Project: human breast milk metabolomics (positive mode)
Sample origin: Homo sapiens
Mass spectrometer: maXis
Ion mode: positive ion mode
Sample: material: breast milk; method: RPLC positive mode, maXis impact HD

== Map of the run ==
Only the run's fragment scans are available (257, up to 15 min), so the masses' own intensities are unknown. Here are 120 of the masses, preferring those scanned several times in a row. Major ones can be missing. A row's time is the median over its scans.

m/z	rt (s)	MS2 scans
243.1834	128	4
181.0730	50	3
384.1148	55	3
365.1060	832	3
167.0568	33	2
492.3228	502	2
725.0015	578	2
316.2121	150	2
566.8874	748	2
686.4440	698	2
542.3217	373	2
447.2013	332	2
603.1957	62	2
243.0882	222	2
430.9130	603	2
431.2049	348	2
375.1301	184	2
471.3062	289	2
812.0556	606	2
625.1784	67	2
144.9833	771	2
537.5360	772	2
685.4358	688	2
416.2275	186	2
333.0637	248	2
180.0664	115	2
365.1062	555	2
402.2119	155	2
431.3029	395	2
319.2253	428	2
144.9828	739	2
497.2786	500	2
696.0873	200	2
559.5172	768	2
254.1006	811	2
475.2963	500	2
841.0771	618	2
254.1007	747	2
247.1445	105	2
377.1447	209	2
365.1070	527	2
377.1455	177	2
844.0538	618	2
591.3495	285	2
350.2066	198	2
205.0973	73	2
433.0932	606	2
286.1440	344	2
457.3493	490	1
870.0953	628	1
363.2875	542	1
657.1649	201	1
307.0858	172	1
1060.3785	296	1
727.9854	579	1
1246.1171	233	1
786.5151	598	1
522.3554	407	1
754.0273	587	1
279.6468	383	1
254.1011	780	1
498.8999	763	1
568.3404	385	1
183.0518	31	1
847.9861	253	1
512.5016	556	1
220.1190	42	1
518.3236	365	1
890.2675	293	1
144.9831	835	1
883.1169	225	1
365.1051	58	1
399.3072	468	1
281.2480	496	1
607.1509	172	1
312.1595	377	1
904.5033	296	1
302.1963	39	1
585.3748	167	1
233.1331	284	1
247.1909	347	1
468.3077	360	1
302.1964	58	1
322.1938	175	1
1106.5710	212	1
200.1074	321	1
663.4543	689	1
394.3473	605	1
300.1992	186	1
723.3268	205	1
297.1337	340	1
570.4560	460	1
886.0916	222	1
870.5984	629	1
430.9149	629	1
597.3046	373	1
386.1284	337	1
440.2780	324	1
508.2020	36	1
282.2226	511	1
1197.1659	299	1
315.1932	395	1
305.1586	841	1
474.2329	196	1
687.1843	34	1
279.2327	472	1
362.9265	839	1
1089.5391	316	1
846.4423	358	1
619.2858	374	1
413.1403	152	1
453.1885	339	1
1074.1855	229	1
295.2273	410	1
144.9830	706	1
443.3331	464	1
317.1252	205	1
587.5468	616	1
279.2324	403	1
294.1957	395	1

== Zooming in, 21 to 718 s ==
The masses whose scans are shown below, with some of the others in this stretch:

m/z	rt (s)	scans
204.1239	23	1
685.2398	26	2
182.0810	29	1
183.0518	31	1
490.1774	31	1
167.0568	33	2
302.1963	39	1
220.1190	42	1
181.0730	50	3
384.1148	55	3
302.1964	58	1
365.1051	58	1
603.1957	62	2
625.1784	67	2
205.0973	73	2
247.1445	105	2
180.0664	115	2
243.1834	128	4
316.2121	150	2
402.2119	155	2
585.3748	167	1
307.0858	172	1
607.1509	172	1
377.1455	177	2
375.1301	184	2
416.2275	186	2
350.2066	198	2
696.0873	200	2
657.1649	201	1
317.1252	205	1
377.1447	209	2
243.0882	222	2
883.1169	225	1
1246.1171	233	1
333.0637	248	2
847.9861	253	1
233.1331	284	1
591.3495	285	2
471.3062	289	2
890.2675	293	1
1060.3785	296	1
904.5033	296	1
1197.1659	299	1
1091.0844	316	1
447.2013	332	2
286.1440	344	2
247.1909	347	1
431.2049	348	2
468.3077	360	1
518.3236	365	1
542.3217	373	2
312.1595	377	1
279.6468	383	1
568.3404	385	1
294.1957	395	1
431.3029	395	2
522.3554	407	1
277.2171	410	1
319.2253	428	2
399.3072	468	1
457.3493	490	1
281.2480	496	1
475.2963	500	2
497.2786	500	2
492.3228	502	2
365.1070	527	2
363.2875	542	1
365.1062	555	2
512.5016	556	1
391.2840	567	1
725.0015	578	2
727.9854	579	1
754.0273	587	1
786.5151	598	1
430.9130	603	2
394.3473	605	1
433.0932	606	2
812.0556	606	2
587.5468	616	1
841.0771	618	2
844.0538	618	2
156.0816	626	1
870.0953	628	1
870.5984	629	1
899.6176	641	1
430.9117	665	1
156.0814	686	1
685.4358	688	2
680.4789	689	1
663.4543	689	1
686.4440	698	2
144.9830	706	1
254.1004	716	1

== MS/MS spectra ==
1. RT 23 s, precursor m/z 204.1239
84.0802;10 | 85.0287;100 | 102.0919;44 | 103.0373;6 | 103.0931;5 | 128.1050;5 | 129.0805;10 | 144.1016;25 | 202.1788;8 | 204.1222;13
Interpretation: [M]+ of C9H18NO4; a weak lead is Acetylcarnitine, CC(=O)OC(CC(=O)O)C[N+](C)(C)C or something close to it. (p = 0.61).
Peaks: 204.1222: C9H18NO4+ precursor; 144.1016: C7H14NO2+; 102.0919: C5H12NO+; 85.0287: C4H5O2+; 84.0802: C5H10N+

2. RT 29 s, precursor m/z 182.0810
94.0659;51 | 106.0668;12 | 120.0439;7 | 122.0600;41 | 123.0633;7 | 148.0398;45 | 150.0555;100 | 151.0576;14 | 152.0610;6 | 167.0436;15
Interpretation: C9H12NO3+; most likely C9H11NO3 as [M+H]+. No structure assigned. This scan alone may not settle the call. (p = 0.76).
Ranked candidates for C9H11NO3 [M+H]+: 3-hydroxy-5-(methoxymethyl)-2-methylpyridine-4-carbaldehyde, COCc1cnc(C)c(O)c1C=O (0.11); methyl 3-hydroxy-2,5-dimethylpyridine-4-carboxylate, COC(=O)c1c(C)cnc(C)c1O (0.03); 1-methoxy-6-methyl-1,3-dihydrofuro[3,4-c]pyridin-7-ol, COC1OCc2cnc(C)c(O)c21 (0.03); not listed (0.83)
Peaks: 150.0555: C8H8NO2+; 148.0398: C8H6NO2+; 122.0600: C7H8NO+; 120.0439: C7H6NO+; 106.0668: C7H8N+; 94.0659: C6H8N+

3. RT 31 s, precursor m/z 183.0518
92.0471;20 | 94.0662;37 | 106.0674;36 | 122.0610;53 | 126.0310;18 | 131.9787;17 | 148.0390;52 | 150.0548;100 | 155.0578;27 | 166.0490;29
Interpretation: Best ion formula, uncertain: C6H7N4O3+.

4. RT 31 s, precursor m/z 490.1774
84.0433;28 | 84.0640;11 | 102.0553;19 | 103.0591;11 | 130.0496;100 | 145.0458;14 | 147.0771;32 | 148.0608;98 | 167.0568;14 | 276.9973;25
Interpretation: Small ions: 102.0553 C4H8NO2+.

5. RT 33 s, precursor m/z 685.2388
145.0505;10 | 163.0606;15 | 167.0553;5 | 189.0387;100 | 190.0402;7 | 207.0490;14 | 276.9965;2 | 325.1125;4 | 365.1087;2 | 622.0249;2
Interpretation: Best ion formula, uncertain: C24H45O22+. This scan alone may not settle the call. (p = 0.78).
Peaks: 325.1125: C12H21O10+; 207.0490: C7H11O7+; 189.0387: C7H9O6+; 167.0553: C5H11O6+; 163.0606: C6H11O5+; 145.0505: C6H9O4+

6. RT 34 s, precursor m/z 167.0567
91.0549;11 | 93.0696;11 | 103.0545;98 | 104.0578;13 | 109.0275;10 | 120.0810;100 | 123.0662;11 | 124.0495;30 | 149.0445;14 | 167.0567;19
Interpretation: Ion formula C6H7N4O2+; adduct and structure open. Some main peaks are unassigned, so the spectrum may be mixed.

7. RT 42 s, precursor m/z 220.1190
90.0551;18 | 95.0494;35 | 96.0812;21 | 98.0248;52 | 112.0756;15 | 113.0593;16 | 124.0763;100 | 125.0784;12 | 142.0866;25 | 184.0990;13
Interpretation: [M+H]+ of C9H17NO5, probably pantothenic acid, CC(C)(CO)C(O)C(=O)NCCC(=O)O. (p = 0.89).
Ranked candidates for C9H17NO5 [M+H]+: pantothenic acid, CC(C)(CO)C(O)C(=O)NCCC(=O)O (0.89); not listed (0.11)
Peaks: 184.0990: C9H14NO3+; 142.0866: C7H12NO2+; 124.0763: C7H10NO+; 113.0593: C6H9O2+; 112.0756: C6H10NO+; 98.0248: C4H4NO2+; 96.0812: C6H10N+; 95.0494: C6H7O+; 90.0551: C3H8NO2+

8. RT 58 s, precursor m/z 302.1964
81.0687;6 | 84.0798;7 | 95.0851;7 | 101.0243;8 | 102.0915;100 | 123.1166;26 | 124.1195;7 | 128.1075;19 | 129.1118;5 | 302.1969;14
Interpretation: [M+H]+ of C15H27NO5; best candidate, uncertain: CC1(C)CC(OC(=O)CCC(=O)O)CC(C)(C)N1CCO. (p = 0.62).
Ranked candidates for C15H27NO5 [M+H]+: CC1(C)CC(OC(=O)CCC(=O)O)CC(C)(C)N1CCO (0.62); CC1(C)CC(O)CC(C)(C)N1CCOC(=O)CCC(=O)O (0.05); CCON1C(C)(C)CC(OC(=O)CCC(=O)O)CC1(C)C (0.04); CC(O)N1C(C)(C)CC(OC(=O)CCC(=O)O)CC1(C)C (0.03); not listed (0.26)
Peaks: 302.1969: C15H28NO5+ precursor; 128.1075: C7H14NO+; 123.1166: C9H15+; 102.0915: C5H12NO+; 101.0243: C4H5O3+; 95.0851: C7H11+; 84.0798: C5H10N+; 81.0687: C6H9+

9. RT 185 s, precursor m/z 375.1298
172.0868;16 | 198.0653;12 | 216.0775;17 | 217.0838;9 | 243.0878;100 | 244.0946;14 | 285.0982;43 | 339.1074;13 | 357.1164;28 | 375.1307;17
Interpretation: C17H19N4O6+; most likely C17H18N4O6 as [M+H]+. No structure assigned. (p = 0.93).
Ranked candidates for C17H18N4O6 [M+H]+: Cc1cc2nc3c(=O)[nH]c(=O)nc-3n(CC(O)C(O)C(=O)CO)c2cc1C (0.27); Cc1cc2nc3c(=O)[nH]c(=O)nc-3n(CC3OC(O)C(O)C3O)c2cc1C (0.06); not listed (0.67)
Peaks: 375.1307: C17H19N4O6+ precursor; 339.1074: C17H15N4O4+; 285.0982: C14H13N4O3+; 244.0946: C9H14N3O5+; 243.0878: C12H11N4O2+; 217.0838: C8H13N2O5+; 216.0775: C11H10N3O2+; 198.0653: C11H8N3O+; 172.0868: C10H10N3+

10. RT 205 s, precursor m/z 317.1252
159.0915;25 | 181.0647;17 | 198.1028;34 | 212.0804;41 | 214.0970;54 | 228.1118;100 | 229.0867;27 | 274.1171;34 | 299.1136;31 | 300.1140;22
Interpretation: Best ion formula, uncertain: C15H17N4O4+. (p = 0.66).
Peaks: 299.1136: C15H15N4O3+; 274.1171: C14H16N3O3+; 228.1118: C13H14N3O+; 214.0970: C12H12N3O+; 198.1028: C12H12N3+; 181.0647: C13H9O+; 159.0915: C10H11N2+

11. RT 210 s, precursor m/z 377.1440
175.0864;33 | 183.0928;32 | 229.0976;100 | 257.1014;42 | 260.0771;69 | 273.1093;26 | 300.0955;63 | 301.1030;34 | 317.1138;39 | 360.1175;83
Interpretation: Ion formula C17H21N4O6+; adduct and structure open. (p = 0.99).
Ranked candidates for C17H20N4O6 [M+H]+: Riboflavin, Cc1cc2nc3c(=O)[nH]c(=O)nc-3n(CC(O)C(O)C(O)CO)c2cc1C (0.35); not listed (0.65)
Peaks: 360.1175: C17H18N3O6+; 317.1138: C16H17N2O5+; 300.0955: C15H14N3O4+; 273.1093: C11H17N2O6+; 229.0976: C13H13N2O2+; 183.0928: C12H11N2+; 175.0864: C10H11N2O+

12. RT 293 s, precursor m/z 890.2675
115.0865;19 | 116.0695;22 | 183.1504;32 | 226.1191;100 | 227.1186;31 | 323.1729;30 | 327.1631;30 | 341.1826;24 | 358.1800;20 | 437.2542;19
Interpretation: Small ions: 116.0695 C5H10NO2+, 115.0865 C5H11N2O+.

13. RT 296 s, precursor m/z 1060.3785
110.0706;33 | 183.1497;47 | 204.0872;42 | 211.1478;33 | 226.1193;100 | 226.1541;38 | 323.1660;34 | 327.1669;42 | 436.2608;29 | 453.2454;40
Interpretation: Unassigned.

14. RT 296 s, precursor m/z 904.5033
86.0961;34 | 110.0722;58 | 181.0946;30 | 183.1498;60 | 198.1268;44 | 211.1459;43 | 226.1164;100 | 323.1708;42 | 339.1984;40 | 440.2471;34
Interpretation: Small ions: 86.0961 C5H12N+. Possible markers: 86.0961 (leucine or isoleucine immonium).

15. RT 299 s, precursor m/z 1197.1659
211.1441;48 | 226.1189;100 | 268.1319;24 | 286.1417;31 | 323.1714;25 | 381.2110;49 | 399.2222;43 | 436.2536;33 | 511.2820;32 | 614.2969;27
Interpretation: No annotation.

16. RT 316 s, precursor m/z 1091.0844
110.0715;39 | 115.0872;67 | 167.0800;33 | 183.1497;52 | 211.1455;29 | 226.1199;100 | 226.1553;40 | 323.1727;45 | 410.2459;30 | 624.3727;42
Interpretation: Small ions: 115.0872 C5H11N2O+.

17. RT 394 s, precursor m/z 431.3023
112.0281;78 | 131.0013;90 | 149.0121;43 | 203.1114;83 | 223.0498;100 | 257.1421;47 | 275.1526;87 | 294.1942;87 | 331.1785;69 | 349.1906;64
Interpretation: Unassigned.

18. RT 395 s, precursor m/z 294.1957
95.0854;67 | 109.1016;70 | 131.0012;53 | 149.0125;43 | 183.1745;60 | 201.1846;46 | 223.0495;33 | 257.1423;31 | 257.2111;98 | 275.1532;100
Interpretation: Small ions: 109.1016 C8H13+.

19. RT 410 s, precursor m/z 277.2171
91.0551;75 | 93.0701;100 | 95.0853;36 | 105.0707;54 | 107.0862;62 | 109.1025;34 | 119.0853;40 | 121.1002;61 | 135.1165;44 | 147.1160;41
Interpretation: Ion formula C18H29O2+; adduct and structure open. (p = 1.00).
Peaks: 147.1160: C11H15+; 135.1165: C10H15+; 121.1002: C9H13+; 119.0853: C9H11+; 109.1025: C8H13+; 107.0862: C8H11+; 105.0707: C8H9+; 95.0853: C7H11+; 93.0701: C7H9+; 91.0551: C7H7+

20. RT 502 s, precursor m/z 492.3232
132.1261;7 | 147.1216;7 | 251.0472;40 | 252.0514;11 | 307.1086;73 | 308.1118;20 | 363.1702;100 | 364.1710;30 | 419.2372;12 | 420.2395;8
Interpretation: Best ion formula, uncertain: C30H42N3O3+. (p = 0.54).
Peaks: 419.2372: C26H31N2O3+; 363.1702: C22H23N2O3+; 307.1086: C18H15N2O3+

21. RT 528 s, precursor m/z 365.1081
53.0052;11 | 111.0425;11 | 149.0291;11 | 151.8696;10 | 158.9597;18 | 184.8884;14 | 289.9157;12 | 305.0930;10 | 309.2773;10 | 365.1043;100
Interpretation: Best ion formula, uncertain: C12H22NaO11+. This scan alone may not settle the call.

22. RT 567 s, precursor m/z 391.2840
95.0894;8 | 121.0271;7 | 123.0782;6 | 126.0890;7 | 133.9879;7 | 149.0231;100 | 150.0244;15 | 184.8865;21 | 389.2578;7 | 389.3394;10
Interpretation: Ion formula C24H39O4+; adduct and structure open. (p = 0.96).
Peaks: 149.0231: C8H5O3+; 121.0271: C7H5O2+

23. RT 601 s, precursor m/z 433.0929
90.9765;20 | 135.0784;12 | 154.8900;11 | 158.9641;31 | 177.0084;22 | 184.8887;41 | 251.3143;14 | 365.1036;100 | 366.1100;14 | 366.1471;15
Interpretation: Unassigned.

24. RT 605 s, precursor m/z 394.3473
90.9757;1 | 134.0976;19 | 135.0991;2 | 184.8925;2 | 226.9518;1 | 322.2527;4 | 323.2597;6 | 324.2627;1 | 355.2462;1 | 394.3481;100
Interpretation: C28H44N+; most likely C28H43N as [M+H]+. No structure assigned. This scan alone may not settle the call. (p = 0.92).
Peaks: 394.3481: C28H44N+ precursor; 322.2527: C23H32N+; 134.0976: C9H12N+

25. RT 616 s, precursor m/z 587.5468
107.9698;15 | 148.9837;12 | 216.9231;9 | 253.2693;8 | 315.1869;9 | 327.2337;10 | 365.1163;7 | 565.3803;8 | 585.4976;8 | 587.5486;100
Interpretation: Best ion formula, uncertain: C36H72N2NaO2+. This ion alone may not settle the call.

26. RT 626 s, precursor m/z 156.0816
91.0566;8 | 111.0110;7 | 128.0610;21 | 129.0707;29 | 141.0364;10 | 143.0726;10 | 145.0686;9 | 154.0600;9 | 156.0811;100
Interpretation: C11H10N+; most likely C11H9N as [M+H]+. No structure assigned. (p = 0.72).
Ranked candidates for C11H9N [M+H]+: 2-methylidene-1,3-dihydroindene-1-carbonitrile, C=C1Cc2ccccc2C1C#N (0.11); 5-phenylpenta-2,4-dienenitrile, N#CC=CC=Cc1ccccc1 (0.04); not listed (0.85)
Peaks: 156.0811: C11H10N+ precursor; 129.0707: C10H9+

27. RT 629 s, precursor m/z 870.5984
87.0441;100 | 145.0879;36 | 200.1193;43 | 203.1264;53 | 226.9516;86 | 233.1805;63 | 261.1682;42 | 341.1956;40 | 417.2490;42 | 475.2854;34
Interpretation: Small ions: 87.0441 C4H7O2+.

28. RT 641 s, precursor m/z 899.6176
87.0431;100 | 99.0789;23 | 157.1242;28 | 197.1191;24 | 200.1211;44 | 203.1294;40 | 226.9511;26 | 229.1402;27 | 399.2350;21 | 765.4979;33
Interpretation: Small ions: 157.1242 C9H17O2+, 87.0431 C4H7O2+.

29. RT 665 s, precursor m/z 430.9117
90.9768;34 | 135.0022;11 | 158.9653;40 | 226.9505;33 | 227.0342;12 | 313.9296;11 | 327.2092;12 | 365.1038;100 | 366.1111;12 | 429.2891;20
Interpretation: Unassigned.

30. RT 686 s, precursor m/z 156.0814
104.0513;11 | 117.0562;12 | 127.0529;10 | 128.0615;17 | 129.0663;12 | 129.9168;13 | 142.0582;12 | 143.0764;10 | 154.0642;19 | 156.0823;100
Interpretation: C11H10N+; most likely C11H9N as [M+H]+. No structure assigned.

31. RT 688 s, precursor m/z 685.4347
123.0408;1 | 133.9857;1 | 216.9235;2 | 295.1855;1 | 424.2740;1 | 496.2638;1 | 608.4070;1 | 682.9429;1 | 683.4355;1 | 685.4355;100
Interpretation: Best ion formula, uncertain: C42H63NaO4P+. This ion alone may not settle the call.

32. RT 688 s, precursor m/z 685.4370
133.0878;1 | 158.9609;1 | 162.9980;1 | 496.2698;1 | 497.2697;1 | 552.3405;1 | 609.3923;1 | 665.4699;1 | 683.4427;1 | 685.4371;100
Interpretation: Ion formula C42H63NaO4P+; adduct and structure open. This ion alone may not settle the call.

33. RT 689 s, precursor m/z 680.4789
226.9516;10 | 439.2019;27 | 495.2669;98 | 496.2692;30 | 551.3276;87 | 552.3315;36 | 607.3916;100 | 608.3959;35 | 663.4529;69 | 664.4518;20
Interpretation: [M+NH4]+ of C42H63O4P; best candidate, uncertain: Tris(2,4-di-tert-butylphenyl)phosphate, CC(C)(C)c1ccc(OP(=O)(Oc2ccc(C(C)(C)C)cc2C(C)(C)C)Oc2ccc(C(C)(C)C)cc2C(C)(C)C)c(C(C)(C)C)c1. (p = 0.58).
Ranked candidates for C42H63O4P [M+NH4]+: Tris(2,4-di-tert-butylphenyl)phosphate, CC(C)(C)c1ccc(OP(=O)(Oc2ccc(C(C)(C)C)cc2C(C)(C)C)Oc2ccc(C(C)(C)C)cc2C(C)(C)C)c(C(C)(C)C)c1 (0.58); not listed (0.42)
Peaks: 664.4518: C41H63NO4P+; 663.4529: C42H64O4P+; 607.3916: C38H56O4P+; 551.3276: C34H48O4P+; 495.2669: C30H40O4P+; 439.2019: C26H32O4P+

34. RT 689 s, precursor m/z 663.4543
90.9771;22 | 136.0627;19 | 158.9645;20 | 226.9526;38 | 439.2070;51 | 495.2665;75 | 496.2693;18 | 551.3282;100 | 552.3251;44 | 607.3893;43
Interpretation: Comes out with scan 33, and together they fit one molecule, C42H63O4P, as [M+NH4]+ there and [M+H]+ here. That would make the ion C42H64O4P+.

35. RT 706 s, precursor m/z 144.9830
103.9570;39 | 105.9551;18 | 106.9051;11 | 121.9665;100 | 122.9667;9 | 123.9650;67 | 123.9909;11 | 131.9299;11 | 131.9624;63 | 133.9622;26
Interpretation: Likely inorganic or metal-containing ion. (p = 0.80)

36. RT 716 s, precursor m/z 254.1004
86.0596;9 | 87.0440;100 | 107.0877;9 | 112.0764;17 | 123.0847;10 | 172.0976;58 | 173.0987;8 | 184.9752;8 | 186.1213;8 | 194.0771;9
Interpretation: [M+Na]+ of C10H17NO5; best candidate, uncertain: 2-[acetyl(2-acetyloxyethyl)amino]ethyl acetate, CC(=O)OCCN(CCOC(C)=O)C(C)=O. This scan alone may not settle the call. (p = 0.59).
Ranked candidates for C10H17NO5 [M+Na]+: 2-[acetyl(2-acetyloxyethyl)amino]ethyl acetate, CC(=O)OCCN(CCOC(C)=O)C(C)=O (0.59); not listed (0.41)
Peaks: 172.0976: C8H14NO3+; 112.0764: C6H10NO+; 87.0440: C4H7O2+; 86.0596: C4H8NO+

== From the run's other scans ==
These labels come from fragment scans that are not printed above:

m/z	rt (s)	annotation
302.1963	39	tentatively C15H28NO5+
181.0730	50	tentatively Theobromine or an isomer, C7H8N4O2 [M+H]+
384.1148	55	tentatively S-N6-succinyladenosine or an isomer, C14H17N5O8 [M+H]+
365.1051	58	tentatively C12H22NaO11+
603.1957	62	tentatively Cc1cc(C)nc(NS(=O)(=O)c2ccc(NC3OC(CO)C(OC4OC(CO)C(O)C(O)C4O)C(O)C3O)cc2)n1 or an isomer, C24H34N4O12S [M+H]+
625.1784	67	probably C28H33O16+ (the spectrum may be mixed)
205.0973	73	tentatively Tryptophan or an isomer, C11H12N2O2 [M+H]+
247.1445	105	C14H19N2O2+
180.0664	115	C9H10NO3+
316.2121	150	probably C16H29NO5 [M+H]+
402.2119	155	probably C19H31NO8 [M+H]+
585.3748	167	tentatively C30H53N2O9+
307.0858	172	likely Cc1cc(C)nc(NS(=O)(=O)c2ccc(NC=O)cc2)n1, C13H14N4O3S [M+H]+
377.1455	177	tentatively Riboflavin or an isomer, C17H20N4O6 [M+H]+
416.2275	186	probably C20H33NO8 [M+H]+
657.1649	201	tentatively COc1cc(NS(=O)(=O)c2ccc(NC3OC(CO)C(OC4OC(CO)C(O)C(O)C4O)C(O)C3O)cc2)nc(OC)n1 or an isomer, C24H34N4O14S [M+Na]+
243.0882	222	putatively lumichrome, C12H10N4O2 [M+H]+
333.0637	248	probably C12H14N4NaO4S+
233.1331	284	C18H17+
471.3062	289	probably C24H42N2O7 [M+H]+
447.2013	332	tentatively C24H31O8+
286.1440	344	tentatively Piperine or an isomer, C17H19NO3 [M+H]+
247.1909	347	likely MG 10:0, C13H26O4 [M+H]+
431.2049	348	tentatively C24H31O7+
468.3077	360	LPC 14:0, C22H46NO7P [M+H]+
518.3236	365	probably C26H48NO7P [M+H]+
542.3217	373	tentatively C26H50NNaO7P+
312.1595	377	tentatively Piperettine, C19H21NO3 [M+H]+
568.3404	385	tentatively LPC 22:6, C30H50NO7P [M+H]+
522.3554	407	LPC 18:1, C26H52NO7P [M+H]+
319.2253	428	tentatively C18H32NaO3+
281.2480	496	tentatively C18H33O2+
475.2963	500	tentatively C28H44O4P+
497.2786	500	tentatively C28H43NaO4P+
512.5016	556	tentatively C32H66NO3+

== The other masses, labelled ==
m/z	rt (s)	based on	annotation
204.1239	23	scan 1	tentatively Acetylcarnitine or an isomer, C9H18NO4 [M]+
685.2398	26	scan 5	tentatively C24H45O22+
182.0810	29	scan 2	probably C9H11NO3 [M+H]+
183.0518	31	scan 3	tentatively C6H7N4O3+
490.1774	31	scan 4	unknown
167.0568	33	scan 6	probably C6H7N4O2+ (the spectrum may be mixed)
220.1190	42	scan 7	likely pantothenic acid, C9H17NO5 [M+H]+
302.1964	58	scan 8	tentatively CC1(C)CC(OC(=O)CCC(=O)O)CC(C)(C)N1CCO, C15H27NO5 [M+H]+, usually a lab contaminant
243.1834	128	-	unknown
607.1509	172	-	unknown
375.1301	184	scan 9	probably C17H18N4O6 [M+H]+
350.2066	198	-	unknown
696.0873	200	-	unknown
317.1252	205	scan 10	tentatively C15H17N4O4+
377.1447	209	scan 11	C17H21N4O6+
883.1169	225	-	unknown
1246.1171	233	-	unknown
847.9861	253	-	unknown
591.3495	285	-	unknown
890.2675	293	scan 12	unknown
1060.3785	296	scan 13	unknown
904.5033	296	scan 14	unknown
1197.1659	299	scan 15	unknown
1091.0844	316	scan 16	unknown
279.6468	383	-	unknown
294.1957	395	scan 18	unknown
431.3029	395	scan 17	unknown
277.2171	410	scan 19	C18H29O2+
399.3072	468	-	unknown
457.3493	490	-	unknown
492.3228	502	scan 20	tentatively C30H42N3O3+
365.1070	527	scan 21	tentatively C12H22NaO11+
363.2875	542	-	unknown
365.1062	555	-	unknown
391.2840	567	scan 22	C24H39O4+
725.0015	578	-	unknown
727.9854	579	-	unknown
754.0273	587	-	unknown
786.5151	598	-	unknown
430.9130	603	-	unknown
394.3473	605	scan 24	probably C28H43N [M+H]+
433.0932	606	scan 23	unknown
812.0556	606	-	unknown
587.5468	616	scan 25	tentatively C36H72N2NaO2+
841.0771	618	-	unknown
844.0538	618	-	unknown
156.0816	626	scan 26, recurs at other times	probably C11H9N [M+H]+ (perhaps background, or a peak's tail)
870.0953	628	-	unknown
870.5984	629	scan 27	unknown
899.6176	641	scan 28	unknown
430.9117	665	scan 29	unknown
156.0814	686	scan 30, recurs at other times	probably C11H9N [M+H]+ (perhaps background, or a peak's tail)
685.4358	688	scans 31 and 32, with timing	probably [M+Na]+ of the molecule that gives 680.4789 (tentatively Tris(2,4-di-tert-butylphenyl)phosphate), usually a lab contaminant
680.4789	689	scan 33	tentatively Tris(2,4-di-tert-butylphenyl)phosphate, C42H63O4P [M+NH4]+, usually a lab contaminant
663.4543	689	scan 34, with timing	probably [M+H]+ of the molecule that gives 680.4789 (tentatively Tris(2,4-di-tert-butylphenyl)phosphate), usually a lab contaminant
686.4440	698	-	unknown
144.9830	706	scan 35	probably an inorganic or metal-containing ion
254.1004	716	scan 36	tentatively 2-[acetyl(2-acetyloxyethyl)amino]ethyl acetate, C10H17NO5 [M+Na]+, usually a lab contaminant

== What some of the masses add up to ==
- At 689 s, 3 masses probably come from one molecule, tentatively Tris(2,4-di-tert-butylphenyl)phosphate (C42H63O4P), usually a lab contaminant: 680.4789 [M+NH4]+, 663.4543 [M+H]+ and 685.4358 [M+Na]+.